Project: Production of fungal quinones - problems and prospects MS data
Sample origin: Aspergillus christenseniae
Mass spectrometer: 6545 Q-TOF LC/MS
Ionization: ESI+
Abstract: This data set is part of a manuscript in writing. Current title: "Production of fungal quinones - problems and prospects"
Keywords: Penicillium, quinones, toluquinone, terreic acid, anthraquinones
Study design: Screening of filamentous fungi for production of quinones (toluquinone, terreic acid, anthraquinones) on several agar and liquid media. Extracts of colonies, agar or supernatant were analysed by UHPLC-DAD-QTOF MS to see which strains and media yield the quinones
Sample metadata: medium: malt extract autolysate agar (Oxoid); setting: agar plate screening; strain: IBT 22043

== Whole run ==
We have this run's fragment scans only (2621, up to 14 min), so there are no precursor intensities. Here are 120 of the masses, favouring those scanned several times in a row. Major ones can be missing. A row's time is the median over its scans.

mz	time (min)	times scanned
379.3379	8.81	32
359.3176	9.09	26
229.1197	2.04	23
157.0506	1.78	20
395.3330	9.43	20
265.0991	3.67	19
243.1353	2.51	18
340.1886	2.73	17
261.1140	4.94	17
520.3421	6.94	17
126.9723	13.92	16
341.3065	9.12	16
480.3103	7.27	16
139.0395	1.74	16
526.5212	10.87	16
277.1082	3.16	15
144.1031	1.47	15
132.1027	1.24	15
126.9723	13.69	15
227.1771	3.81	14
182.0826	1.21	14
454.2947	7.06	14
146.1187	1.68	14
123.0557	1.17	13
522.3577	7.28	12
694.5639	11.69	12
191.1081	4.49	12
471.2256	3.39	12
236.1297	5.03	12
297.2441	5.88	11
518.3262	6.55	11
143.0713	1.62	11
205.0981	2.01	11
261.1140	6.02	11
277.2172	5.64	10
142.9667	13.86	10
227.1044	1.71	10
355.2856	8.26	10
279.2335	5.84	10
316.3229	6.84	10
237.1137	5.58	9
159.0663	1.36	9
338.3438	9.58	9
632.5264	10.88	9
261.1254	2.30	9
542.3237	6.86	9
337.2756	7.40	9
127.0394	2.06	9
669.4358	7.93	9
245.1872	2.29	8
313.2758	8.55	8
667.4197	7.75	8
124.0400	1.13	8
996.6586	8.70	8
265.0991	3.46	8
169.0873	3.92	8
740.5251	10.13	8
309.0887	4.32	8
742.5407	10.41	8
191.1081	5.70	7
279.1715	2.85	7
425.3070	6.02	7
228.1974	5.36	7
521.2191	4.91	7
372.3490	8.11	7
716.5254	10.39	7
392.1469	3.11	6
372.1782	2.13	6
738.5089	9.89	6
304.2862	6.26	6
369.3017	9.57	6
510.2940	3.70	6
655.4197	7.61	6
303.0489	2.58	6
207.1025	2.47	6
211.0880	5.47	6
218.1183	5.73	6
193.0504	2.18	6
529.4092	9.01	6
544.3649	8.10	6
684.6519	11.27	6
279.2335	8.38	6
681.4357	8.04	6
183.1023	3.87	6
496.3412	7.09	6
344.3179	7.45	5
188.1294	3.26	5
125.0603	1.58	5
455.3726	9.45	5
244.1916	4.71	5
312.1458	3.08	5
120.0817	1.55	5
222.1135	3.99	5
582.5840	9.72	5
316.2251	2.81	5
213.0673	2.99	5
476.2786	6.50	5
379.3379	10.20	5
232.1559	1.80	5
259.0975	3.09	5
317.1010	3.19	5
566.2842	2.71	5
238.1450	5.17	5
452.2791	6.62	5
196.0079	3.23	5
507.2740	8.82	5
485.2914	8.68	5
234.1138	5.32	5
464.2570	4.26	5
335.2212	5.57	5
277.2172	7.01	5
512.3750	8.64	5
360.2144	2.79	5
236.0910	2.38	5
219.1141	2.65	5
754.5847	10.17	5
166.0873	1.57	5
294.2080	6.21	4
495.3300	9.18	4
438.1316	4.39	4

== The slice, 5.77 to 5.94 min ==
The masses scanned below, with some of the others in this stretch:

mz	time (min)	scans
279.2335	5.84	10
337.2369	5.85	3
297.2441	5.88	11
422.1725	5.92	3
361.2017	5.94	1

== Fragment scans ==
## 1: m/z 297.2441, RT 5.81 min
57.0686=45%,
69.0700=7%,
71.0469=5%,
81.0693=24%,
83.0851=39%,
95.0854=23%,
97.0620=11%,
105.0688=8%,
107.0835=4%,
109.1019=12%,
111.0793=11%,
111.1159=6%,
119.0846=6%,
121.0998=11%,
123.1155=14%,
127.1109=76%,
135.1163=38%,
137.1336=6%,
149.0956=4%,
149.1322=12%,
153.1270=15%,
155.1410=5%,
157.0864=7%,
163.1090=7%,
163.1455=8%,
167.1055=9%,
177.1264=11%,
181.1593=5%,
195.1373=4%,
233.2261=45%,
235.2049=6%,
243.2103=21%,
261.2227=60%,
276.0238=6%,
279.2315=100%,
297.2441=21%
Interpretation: Ion formula C18H33O3+; adduct and structure open. Confidence 1.00.
Annotated peaks: 57.0686 = C4H9+; 69.0700 = C5H9+; 81.0693 = C6H9+; 83.0851 = C6H11+; 95.0854 = C7H11+; 105.0688 = C8H9+; 111.0793 = C7H11O+; 111.1159 = C8H15+; 119.0846 = C9H11+; 121.0998 = C9H13+; 123.1155 = C9H15+; 127.1109 = C8H15O+; 135.1163 = C10H15+; 149.0956 = C10H13O+; 149.1322 = C11H17+; 153.1270 = C10H17O+; 155.1410 = C10H19O+; 167.1055 = C10H15O2+; 195.1373 = C12H19O2+; 233.2261 = C17H29+ (loss of CH2O2 + H2O); 235.2049 = C16H27O+ (loss of C2H6O2); 243.2103 = C18H27+ (loss of 3 H2O); 279.2315 = C18H31O2+ (loss of H2O)

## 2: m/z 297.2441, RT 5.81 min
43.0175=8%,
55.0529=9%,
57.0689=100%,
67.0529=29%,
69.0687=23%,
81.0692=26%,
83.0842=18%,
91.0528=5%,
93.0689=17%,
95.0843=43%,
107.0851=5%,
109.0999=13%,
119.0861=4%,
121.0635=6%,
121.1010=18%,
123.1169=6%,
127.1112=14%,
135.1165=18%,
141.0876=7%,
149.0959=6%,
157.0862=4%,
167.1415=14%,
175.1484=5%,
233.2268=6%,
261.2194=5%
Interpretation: Ion formula C18H33O3+; adduct and structure open. Confidence 1.00.
Annotated peaks: 43.0175 = C2H3O+; 55.0529 = C4H7+; 57.0689 = C4H9+; 67.0529 = C5H7+; 69.0687 = C5H9+; 81.0692 = C6H9+; 83.0842 = C6H11+; 91.0528 = C7H7+; 93.0689 = C7H9+; 95.0843 = C7H11+; 107.0851 = C8H11+; 109.0999 = C8H13+; 121.0635 = C8H9O+; 121.1010 = C9H13+; 123.1169 = C9H15+; 127.1112 = C8H15O+; 135.1165 = C10H15+; 149.0959 = C10H13O+; 167.1415 = C11H19O+; 261.2194 = C18H29O+ (loss of 2 H2O)

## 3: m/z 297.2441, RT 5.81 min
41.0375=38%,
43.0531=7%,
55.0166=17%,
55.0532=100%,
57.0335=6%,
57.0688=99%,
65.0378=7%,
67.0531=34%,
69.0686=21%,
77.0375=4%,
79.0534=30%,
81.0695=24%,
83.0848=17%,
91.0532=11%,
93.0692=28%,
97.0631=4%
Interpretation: Ion formula C18H33O3+; adduct and structure open. Confidence 1.00.
Annotated peaks: 41.0375 = C3H5+; 43.0531 = C3H7+; 55.0166 = C3H3O+; 55.0532 = C4H7+; 57.0335 = C3H5O+; 57.0688 = C4H9+; 65.0378 = C5H5+; 67.0531 = C5H7+; 69.0686 = C5H9+; 77.0375 = C6H5+; 79.0534 = C6H7+; 81.0695 = C6H9+; 83.0848 = C6H11+; 91.0532 = C7H7+; 93.0692 = C7H9+; 97.0631 = C6H9O+

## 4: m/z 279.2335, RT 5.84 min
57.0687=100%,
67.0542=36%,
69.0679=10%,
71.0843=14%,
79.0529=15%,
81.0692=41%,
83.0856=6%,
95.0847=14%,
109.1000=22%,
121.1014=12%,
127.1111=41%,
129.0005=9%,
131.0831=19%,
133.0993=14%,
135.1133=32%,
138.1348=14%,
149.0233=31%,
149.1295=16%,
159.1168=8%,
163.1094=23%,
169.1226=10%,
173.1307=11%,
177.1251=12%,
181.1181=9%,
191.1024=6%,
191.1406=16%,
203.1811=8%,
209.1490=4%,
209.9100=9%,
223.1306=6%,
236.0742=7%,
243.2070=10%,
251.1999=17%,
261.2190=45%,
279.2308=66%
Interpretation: Ion formula C18H31O2+; adduct and structure open. Confidence 1.00.
Annotated peaks: 57.0687 = C4H9+; 67.0542 = C5H7+; 71.0843 = C5H11+; 79.0529 = C6H7+; 81.0692 = C6H9+; 83.0856 = C6H11+; 95.0847 = C7H11+; 109.1000 = C8H13+; 127.1111 = C8H15O+; 133.0993 = C10H13+; 177.1251 = C12H17O+; 191.1406 = C13H19O+ (loss of C5H12O); 251.1999 = C16H27O2+ (loss of C2H4); 261.2190 = C18H29O+ (loss of H2O); 279.2308 = C18H31O2+ (precursor)

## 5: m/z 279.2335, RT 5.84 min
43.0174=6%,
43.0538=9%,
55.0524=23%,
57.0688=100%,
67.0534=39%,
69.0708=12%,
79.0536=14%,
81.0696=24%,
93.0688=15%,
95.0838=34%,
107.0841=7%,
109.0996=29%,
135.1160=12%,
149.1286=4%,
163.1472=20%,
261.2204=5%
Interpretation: Ion formula C18H31O2+; adduct and structure open. Confidence 1.00.
Annotated peaks: 43.0174 = C2H3O+; 43.0538 = C3H7+; 57.0688 = C4H9+; 67.0534 = C5H7+; 79.0536 = C6H7+; 81.0696 = C6H9+; 93.0688 = C7H9+; 95.0838 = C7H11+; 107.0841 = C8H11+; 109.0996 = C8H13+; 135.1160 = C10H15+; 163.1472 = C12H19+; 261.2204 = C18H29O+ (loss of H2O)

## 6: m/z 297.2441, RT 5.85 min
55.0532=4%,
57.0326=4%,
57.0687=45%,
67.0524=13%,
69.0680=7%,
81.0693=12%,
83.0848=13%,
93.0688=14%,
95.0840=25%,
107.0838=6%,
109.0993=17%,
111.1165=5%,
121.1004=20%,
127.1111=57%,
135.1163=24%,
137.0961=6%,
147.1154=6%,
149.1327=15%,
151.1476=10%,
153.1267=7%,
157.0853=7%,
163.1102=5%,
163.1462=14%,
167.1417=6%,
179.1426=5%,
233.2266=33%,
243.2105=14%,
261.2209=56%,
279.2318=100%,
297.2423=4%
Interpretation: Ion formula C18H33O3+; adduct and structure open. Confidence 1.00.
Annotated peaks: 55.0532 = C4H7+; 57.0326 = C3H5O+; 57.0687 = C4H9+; 81.0693 = C6H9+; 83.0848 = C6H11+; 93.0688 = C7H9+; 95.0840 = C7H11+; 107.0838 = C8H11+; 111.1165 = C8H15+; 121.1004 = C9H13+; 127.1111 = C8H15O+; 135.1163 = C10H15+; 137.0961 = C9H13O+; 147.1154 = C11H15+; 151.1476 = C11H19+; 153.1267 = C10H17O+; 157.0853 = C8H13O3+; 163.1102 = C11H15O+; 163.1462 = C12H19+; 167.1417 = C11H19O+; 179.1426 = C12H19O+; 261.2209 = C18H29O+ (loss of 2 H2O); 297.2423 = C18H33O3+ (precursor)

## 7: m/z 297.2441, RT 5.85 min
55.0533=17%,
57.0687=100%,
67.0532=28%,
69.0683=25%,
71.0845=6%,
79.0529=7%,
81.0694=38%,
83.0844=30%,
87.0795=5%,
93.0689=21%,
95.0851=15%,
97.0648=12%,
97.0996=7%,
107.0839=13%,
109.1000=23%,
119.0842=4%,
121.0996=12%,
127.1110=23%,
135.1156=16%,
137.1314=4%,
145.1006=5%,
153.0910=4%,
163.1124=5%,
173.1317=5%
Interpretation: C18H33O3+; most likely C18H32O3 as [M+H]+. No structure assigned. This scan alone may not settle the call. Confidence 0.71.
Annotated peaks: 55.0533 = C4H7+; 57.0687 = C4H9+; 67.0532 = C5H7+; 71.0845 = C5H11+; 79.0529 = C6H7+; 81.0694 = C6H9+; 83.0844 = C6H11+; 87.0795 = C5H11O+; 93.0689 = C7H9+; 95.0851 = C7H11+; 97.0648 = C6H9O+; 97.0996 = C7H13+; 107.0839 = C8H11+; 109.1000 = C8H13+; 119.0842 = C9H11+; 121.0996 = C9H13+; 127.1110 = C8H15O+; 135.1156 = C10H15+; 137.1314 = C10H17+; 145.1006 = C11H13+

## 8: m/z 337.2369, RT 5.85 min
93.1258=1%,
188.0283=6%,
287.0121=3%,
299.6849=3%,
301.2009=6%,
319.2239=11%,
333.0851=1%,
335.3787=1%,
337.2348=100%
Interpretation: Tentative composition C18H34NaO4+. This scan alone may not settle the call.

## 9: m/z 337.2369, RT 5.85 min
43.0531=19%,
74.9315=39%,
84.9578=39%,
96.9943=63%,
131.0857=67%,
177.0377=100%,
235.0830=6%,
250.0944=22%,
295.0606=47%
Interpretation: Tentative composition C18H34NaO4+. This scan alone may not settle the call. Much of the strong signal is not assigned to this ion.

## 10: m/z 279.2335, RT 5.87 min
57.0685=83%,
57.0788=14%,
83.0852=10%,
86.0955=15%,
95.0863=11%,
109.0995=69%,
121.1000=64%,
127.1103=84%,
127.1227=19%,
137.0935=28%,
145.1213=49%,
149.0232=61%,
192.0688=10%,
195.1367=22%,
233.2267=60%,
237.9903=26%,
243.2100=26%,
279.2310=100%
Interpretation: Appears at about the same time as scan 7, and the two masses fit one molecule, C18H32O3, as [M+H]+ there and [M+H-H2O]+ here. Without that clue: Mass differences fit 2 H2O to 243.2100. Small ions: 83.0852 C6H11+, 57.0685 C4H9+.

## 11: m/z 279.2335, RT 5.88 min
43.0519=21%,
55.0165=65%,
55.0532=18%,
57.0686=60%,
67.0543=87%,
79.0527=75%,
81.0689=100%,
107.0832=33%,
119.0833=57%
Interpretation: Appears at about the same time as scan 7, and the two masses fit one molecule, C18H32O3, as [M+H]+ there and [M+H-H2O]+ here. The ion is then C18H31O2+.
Annotated peaks: 55.0165 = C3H3O+; 55.0532 = C4H7+; 57.0686 = C4H9+; 67.0543 = C5H7+; 79.0527 = C6H7+; 81.0689 = C6H9+

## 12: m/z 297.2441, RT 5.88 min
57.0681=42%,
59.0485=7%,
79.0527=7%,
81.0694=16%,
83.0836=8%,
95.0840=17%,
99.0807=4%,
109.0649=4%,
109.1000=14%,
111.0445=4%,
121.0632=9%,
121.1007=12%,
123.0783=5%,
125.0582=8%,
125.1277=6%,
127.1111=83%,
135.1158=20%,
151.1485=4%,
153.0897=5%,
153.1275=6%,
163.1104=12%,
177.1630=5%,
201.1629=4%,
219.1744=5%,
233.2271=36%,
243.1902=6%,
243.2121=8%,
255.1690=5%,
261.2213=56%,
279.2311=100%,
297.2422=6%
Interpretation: Ion formula C18H33O3+; adduct and structure open. Confidence 1.00.
Annotated peaks: 59.0485 = C3H7O+; 79.0527 = C6H7+; 81.0694 = C6H9+; 95.0840 = C7H11+; 109.0649 = C7H9O+; 109.1000 = C8H13+; 121.0632 = C8H9O+; 121.1007 = C9H13+; 125.0582 = C7H9O2+; 127.1111 = C8H15O+; 135.1158 = C10H15+; 153.0897 = C9H13O2+; 163.1104 = C11H15O+; 177.1630 = C13H21+; 201.1629 = C15H21+; 279.2311 = C18H31O2+ (loss of H2O); 297.2422 = C18H33O3+ (precursor)

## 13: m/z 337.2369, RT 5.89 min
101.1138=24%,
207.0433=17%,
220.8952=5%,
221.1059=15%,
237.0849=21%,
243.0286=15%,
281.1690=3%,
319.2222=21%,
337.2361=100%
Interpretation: Mass differences fit H2O to 319.2222, C4H8 to 281.1690.

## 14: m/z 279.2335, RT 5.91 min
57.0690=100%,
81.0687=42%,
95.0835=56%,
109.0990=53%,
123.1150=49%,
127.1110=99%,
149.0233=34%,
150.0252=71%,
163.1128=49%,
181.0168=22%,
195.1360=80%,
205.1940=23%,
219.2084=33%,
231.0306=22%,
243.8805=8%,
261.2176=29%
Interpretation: Comes out with scan 7, and the two masses fit one molecule, C18H32O3, as [M+H]+ there and [M+H-H2O]+ here. That would make the ion C18H31O2+.
Annotated peaks: 57.0690 = C4H9+; 81.0687 = C6H9+; 123.1150 = C9H15+; 127.1110 = C8H15O+; 195.1360 = C12H19O2+ (loss of C6H12); 205.1940 = C15H25+ (loss of C3H6O2); 219.2084 = C16H27+ (loss of C2H4O2)

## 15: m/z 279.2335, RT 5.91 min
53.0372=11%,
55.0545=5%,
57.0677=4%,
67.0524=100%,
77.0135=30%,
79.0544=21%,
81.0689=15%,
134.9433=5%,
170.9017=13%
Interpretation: Elutes with scan 7, and together they fit one molecule, C18H32O3, as [M+H]+ there and [M+H-H2O]+ here. The ion is then C18H31O2+.

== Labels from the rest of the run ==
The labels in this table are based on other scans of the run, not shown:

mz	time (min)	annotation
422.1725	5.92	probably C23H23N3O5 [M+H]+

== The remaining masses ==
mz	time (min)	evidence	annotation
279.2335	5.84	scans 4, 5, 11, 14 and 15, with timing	probably [M+H-H2O]+ of the molecule that gives 297.2441 (C18H32O3)
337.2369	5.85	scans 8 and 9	tentatively C18H34NaO4+
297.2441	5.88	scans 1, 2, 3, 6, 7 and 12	probably C18H32O3 [M+H]+
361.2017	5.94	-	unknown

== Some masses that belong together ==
- At 5.88 min, 2 masses probably come from one molecule, C18H32O3: 297.2441 [M+H]+ and 279.2335 [M+H-H2O]+.